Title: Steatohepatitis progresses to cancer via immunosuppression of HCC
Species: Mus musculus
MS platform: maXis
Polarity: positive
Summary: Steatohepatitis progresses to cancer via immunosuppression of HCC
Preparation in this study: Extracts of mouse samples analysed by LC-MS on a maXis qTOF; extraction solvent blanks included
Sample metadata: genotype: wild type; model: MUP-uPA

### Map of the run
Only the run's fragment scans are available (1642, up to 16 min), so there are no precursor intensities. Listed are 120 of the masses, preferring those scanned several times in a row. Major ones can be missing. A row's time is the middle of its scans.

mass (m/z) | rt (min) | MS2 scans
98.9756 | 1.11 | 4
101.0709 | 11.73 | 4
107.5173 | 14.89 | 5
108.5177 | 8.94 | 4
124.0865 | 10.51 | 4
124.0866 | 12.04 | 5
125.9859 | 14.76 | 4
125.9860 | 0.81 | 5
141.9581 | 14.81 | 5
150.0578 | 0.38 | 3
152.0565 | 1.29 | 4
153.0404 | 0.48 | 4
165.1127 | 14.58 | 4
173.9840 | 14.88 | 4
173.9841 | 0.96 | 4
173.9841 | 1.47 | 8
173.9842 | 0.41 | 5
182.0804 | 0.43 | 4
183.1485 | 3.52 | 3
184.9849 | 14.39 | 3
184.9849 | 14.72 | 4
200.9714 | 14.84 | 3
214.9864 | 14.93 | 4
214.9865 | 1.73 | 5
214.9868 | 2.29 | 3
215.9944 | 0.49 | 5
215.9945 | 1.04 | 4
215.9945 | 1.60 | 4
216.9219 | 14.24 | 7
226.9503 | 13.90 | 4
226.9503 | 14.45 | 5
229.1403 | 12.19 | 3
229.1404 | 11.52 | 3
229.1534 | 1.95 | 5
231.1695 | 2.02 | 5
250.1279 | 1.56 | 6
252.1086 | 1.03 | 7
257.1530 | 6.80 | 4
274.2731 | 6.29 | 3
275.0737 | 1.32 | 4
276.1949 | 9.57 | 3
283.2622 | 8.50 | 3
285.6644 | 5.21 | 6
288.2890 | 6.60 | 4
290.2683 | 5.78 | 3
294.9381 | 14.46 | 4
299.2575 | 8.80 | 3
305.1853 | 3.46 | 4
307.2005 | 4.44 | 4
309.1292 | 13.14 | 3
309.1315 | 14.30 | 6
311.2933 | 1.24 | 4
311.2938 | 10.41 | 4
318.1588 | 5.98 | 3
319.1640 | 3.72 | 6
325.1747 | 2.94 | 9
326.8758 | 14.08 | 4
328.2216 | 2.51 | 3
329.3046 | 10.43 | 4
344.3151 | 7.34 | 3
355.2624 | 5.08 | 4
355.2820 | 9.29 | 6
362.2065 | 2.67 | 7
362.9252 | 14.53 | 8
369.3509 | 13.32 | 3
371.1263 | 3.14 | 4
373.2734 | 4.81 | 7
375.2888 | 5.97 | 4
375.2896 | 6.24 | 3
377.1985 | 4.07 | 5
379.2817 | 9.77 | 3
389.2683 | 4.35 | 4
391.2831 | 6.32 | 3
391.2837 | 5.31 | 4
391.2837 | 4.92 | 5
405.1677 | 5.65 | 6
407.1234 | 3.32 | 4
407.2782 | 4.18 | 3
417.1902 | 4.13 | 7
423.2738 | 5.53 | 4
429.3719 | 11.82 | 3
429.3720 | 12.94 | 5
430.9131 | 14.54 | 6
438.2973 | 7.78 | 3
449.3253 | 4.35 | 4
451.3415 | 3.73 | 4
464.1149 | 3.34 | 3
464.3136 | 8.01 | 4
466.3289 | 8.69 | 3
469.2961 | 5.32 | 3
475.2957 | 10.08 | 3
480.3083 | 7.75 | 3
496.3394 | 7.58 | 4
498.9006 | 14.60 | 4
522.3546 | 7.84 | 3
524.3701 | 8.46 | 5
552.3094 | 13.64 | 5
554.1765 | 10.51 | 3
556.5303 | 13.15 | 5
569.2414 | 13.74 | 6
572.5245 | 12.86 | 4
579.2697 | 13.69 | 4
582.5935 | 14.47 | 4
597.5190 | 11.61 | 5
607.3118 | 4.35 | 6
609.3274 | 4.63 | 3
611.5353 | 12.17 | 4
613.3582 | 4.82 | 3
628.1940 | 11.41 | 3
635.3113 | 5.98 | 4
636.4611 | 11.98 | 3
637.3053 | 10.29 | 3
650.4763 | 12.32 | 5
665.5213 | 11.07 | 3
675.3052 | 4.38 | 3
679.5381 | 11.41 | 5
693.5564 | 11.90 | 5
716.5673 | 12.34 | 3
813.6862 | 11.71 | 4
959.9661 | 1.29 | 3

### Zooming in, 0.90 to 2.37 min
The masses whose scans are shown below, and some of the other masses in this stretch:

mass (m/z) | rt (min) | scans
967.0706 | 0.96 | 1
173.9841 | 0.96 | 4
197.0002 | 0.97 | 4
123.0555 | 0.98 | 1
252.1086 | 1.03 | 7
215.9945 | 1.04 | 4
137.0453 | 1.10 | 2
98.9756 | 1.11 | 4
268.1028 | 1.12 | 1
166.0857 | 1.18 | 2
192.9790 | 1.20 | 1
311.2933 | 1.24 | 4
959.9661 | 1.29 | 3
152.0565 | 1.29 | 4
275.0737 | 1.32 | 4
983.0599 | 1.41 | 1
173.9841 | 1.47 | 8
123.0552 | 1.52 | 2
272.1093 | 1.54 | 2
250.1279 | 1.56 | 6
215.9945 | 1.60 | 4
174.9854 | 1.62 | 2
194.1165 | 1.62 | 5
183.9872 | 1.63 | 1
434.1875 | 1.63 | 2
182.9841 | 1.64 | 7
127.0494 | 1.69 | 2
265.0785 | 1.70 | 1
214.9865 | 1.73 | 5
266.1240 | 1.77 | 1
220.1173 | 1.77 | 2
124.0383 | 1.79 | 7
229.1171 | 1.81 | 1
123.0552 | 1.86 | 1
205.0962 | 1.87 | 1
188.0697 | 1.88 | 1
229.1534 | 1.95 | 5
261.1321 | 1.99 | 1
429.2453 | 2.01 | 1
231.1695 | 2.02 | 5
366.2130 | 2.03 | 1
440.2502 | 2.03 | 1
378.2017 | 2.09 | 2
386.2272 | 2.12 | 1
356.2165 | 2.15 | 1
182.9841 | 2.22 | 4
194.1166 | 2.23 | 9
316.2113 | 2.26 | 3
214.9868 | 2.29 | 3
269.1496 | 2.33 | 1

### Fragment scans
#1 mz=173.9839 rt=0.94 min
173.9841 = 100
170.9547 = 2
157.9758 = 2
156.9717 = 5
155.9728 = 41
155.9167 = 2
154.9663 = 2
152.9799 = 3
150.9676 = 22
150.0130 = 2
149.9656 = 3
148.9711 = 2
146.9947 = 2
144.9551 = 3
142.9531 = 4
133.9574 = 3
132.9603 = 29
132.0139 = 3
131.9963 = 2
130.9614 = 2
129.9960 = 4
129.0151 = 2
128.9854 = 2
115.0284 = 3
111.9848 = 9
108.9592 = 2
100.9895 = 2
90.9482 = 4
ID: Likely inorganic or metal-containing ion.

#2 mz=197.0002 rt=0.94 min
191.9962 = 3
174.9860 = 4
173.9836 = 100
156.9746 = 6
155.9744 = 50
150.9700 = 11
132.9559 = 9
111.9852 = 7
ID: Likely inorganic or metal-containing ion.

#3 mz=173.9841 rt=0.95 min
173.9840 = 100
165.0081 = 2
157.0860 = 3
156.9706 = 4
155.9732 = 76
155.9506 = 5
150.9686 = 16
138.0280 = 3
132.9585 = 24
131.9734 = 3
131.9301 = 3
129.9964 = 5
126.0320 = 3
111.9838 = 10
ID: Likely inorganic or metal-containing ion.

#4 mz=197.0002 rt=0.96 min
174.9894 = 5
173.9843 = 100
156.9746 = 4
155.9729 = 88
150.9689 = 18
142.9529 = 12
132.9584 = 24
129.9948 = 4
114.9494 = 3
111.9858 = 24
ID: Likely inorganic or metal-containing ion.

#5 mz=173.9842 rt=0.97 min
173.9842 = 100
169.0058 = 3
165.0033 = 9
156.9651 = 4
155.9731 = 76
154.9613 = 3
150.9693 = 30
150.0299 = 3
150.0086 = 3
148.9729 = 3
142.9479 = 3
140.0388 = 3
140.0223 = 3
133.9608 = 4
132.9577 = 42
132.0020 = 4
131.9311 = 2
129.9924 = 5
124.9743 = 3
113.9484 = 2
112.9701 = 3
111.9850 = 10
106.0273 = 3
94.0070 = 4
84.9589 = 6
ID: Likely inorganic or metal-containing ion.

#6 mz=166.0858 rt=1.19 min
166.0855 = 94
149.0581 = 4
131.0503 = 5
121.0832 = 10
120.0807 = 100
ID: The ion is C9H12NO2+.
Peak assignments: 120.0807: C8H10N+ (loss of CH2O2) | 131.0503: C9H7O+ (loss of H2O + NH3) | 149.0581: C9H9O2+ (loss of NH3) | 166.0855: C9H12NO2+ (precursor)

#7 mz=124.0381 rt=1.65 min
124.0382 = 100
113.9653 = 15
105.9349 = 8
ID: The ion is C6H6NO2+. A better scan would help confirm this.

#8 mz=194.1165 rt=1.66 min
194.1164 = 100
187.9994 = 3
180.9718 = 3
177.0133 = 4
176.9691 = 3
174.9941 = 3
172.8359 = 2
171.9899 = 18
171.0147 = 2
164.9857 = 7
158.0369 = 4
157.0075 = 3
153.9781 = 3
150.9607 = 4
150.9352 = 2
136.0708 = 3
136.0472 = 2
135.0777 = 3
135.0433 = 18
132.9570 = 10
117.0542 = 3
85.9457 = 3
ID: Tentative composition C11H16NO2+. A better scan would help confirm this.

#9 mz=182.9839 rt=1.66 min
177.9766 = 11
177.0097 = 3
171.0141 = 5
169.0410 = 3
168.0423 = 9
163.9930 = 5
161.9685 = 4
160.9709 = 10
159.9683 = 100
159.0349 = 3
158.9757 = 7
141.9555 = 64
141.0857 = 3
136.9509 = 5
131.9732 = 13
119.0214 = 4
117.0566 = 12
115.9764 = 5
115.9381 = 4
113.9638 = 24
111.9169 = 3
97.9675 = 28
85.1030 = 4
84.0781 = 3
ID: Likely inorganic or metal-containing ion.

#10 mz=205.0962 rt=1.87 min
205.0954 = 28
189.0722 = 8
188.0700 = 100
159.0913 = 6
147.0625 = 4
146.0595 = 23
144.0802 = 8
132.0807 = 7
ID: Putatively Tryptophan (C11H12N2O2, [M+H]+): c1ccc2[nH]cc(CC(N)C(=O)O)c2c1 Ambiguous: O=C(O)CNCc1c[nH]c2ccccc12 fits too. Class: Organoheterocyclic compounds / Indoles and derivatives.
Peak assignments: 132.0807: C9H10N+ (loss of C2H3NO2) | 144.0802: C10H10N+ (loss of CH3NO2) | 146.0595: C9H8NO+ (loss of C2H5NO) | 159.0913: C10H11N2+ (loss of CH2O2) | 188.0700: C11H10NO2+ (loss of NH3) | 205.0954: C11H13N2O2+ (precursor)

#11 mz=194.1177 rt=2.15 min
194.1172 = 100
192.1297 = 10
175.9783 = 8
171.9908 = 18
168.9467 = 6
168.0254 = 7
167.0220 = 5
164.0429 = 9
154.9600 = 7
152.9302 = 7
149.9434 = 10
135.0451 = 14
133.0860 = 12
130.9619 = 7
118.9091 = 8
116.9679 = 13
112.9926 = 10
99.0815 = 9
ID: The ion is C11H16NO2+. A better scan would help confirm this.

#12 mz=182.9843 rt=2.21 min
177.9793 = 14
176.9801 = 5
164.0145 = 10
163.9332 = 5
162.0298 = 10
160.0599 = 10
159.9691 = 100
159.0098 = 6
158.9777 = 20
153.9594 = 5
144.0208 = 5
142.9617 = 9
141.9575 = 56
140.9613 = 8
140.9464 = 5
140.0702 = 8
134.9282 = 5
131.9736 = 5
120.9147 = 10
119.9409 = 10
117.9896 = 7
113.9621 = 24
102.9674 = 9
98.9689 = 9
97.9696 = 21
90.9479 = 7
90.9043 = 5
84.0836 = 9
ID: Likely inorganic or metal-containing ion.

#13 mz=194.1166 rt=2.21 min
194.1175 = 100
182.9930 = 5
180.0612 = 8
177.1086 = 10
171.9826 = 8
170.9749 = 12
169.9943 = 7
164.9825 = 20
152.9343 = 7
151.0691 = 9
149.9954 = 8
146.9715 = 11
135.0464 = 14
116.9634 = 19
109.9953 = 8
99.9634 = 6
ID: Tentative composition C11H16NO2+. A better scan would help confirm this.

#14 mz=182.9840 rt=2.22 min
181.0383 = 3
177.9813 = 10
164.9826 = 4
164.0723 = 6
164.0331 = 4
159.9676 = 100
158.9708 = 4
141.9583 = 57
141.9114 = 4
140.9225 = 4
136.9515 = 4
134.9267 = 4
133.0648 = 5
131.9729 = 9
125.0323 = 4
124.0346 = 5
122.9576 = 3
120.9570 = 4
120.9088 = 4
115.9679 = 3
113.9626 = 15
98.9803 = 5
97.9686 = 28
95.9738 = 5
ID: Likely inorganic or metal-containing ion.

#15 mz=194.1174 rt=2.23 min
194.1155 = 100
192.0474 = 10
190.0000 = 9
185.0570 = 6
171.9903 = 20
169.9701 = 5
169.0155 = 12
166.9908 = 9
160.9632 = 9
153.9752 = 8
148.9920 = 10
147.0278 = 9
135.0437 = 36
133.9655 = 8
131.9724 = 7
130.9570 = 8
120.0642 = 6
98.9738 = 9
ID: Tentative composition C11H16NO2+.

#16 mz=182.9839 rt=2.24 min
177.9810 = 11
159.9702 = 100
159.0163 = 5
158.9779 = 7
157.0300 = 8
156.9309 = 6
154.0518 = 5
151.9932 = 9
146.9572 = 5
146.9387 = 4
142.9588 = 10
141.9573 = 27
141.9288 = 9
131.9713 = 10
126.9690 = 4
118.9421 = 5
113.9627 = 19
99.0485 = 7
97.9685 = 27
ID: Likely inorganic or metal-containing ion.

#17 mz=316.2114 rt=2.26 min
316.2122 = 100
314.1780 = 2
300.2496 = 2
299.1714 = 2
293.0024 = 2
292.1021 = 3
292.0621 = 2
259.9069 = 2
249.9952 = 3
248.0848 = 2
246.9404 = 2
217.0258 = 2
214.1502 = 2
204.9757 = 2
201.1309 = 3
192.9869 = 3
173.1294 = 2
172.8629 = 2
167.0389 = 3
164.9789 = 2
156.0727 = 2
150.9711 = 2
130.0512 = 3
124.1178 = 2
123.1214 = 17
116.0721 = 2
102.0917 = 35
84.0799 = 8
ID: Ion C16H30NO5+, likely [M+H]+ of C16H29NO5; structure open. A better scan would help confirm this.
Peak assignments: 84.0799: C5H10N+ | 102.0917: C5H12NO+ | 116.0721: C5H10NO2+ | 130.0512: C5H8NO3+ (loss of C11H22O2) | 316.2122: C16H30NO5+ (precursor)
Ranked candidates for C16H29NO5 [M+H]+: COC(=O)CCC(=O)OCCN1C(C)(C)CC(O)CC1(C)C, p=9% | CC1(C)CC(OC(=O)CCCC(=O)O)CC(C)(C)N1CCO (in silico), p=3% | not listed, p=88%

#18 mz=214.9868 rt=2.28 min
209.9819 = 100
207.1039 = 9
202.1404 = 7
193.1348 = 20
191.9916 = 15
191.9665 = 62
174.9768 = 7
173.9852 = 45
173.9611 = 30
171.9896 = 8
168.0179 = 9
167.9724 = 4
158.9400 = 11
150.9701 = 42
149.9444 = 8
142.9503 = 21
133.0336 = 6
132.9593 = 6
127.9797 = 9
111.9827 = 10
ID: Likely inorganic or metal-containing ion. A better scan would help confirm this.

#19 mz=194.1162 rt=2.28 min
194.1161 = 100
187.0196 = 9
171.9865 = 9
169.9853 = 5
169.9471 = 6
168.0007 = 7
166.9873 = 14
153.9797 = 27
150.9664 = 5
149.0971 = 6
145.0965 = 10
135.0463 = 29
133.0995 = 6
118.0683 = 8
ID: Tentative composition C11H16NO2+. A better scan would help confirm this.

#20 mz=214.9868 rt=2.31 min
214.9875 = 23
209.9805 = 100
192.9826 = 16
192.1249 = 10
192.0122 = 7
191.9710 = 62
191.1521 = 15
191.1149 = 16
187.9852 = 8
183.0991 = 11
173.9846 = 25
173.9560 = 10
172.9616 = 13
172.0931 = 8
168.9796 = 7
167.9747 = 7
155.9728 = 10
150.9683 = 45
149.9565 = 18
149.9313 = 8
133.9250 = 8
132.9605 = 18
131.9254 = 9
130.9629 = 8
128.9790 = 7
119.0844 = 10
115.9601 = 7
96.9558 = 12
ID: Likely inorganic or metal-containing ion. A better scan would help confirm this.

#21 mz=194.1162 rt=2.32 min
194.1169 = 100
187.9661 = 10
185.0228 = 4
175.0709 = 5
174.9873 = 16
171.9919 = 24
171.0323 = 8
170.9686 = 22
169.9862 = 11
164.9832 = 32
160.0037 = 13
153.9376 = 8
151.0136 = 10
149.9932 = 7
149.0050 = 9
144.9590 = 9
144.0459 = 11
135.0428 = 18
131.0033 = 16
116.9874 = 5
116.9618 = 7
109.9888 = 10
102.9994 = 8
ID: Tentative composition C11H16NO2+. A better scan would help confirm this.

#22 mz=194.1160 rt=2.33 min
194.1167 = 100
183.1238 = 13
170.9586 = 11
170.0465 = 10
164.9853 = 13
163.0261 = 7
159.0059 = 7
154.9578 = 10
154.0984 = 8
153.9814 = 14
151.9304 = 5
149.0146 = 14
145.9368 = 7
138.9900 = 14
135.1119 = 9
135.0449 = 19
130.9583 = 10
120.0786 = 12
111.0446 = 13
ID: The ion is C11H16NO2+. A better scan would help confirm this.

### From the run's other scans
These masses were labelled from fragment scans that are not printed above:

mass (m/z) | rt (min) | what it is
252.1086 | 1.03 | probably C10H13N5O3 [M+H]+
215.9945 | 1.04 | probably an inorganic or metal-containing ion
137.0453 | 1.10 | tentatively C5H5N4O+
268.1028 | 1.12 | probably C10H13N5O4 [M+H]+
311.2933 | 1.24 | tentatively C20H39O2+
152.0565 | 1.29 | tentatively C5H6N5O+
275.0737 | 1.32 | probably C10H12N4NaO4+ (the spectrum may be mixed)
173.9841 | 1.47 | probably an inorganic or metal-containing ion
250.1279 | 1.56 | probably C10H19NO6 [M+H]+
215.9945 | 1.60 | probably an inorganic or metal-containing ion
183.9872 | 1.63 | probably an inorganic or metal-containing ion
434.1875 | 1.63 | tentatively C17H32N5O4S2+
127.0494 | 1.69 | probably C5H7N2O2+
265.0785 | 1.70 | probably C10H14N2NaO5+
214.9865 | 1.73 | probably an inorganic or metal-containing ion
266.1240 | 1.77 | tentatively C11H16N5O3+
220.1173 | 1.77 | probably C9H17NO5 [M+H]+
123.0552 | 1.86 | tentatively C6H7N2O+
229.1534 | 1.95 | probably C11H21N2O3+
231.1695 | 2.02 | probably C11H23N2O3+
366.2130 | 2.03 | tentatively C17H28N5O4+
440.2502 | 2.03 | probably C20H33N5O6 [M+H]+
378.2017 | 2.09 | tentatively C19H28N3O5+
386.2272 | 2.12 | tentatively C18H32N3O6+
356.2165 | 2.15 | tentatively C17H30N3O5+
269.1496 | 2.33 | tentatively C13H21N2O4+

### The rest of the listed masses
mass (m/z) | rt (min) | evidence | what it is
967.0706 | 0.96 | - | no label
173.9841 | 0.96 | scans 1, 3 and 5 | probably an inorganic or metal-containing ion
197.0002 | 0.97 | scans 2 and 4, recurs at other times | probably an inorganic or metal-containing ion (perhaps background, or a peak's tail)
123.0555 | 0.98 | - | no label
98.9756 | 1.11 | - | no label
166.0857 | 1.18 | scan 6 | C9H12NO2+
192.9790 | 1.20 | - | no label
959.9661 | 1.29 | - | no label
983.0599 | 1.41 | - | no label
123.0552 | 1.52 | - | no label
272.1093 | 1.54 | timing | probably [M+Na]+ of the molecule that gives 250.1279 (C10H19NO6)
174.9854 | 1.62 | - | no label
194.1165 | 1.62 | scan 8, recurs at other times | tentatively C11H16NO2+ (perhaps background, or a peak's tail)
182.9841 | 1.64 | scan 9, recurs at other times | probably an inorganic or metal-containing ion (perhaps background, or a peak's tail)
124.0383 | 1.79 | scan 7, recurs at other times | probably C6H6NO2+ (perhaps background, or a peak's tail)
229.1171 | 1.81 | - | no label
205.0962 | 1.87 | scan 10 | putatively Tryptophan or an isomer, C11H12N2O2 [M+H]+
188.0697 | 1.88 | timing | probably [M+H-NH3]+ of the molecule that gives 205.0962 (putatively Tryptophan or an isomer)
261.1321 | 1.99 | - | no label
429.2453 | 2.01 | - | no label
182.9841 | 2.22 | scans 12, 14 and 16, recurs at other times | probably an inorganic or metal-containing ion (perhaps background, or a peak's tail)
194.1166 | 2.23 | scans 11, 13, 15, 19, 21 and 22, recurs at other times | probably C11H16NO2+ (perhaps background, or a peak's tail)
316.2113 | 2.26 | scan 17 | probably C16H29NO5 [M+H]+
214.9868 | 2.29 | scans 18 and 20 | probably an inorganic or metal-containing ion

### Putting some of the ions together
- At 1.56 min, 2 masses probably come from one molecule, C10H19NO6: 250.1279 [M+H]+ and 272.1093 [M+Na]+.
- At 1.87 min, 2 masses probably come from one molecule, putatively Tryptophan or an isomer (C11H12N2O2): 205.0962 [M+H]+ and 188.0697 [M+H-NH3]+.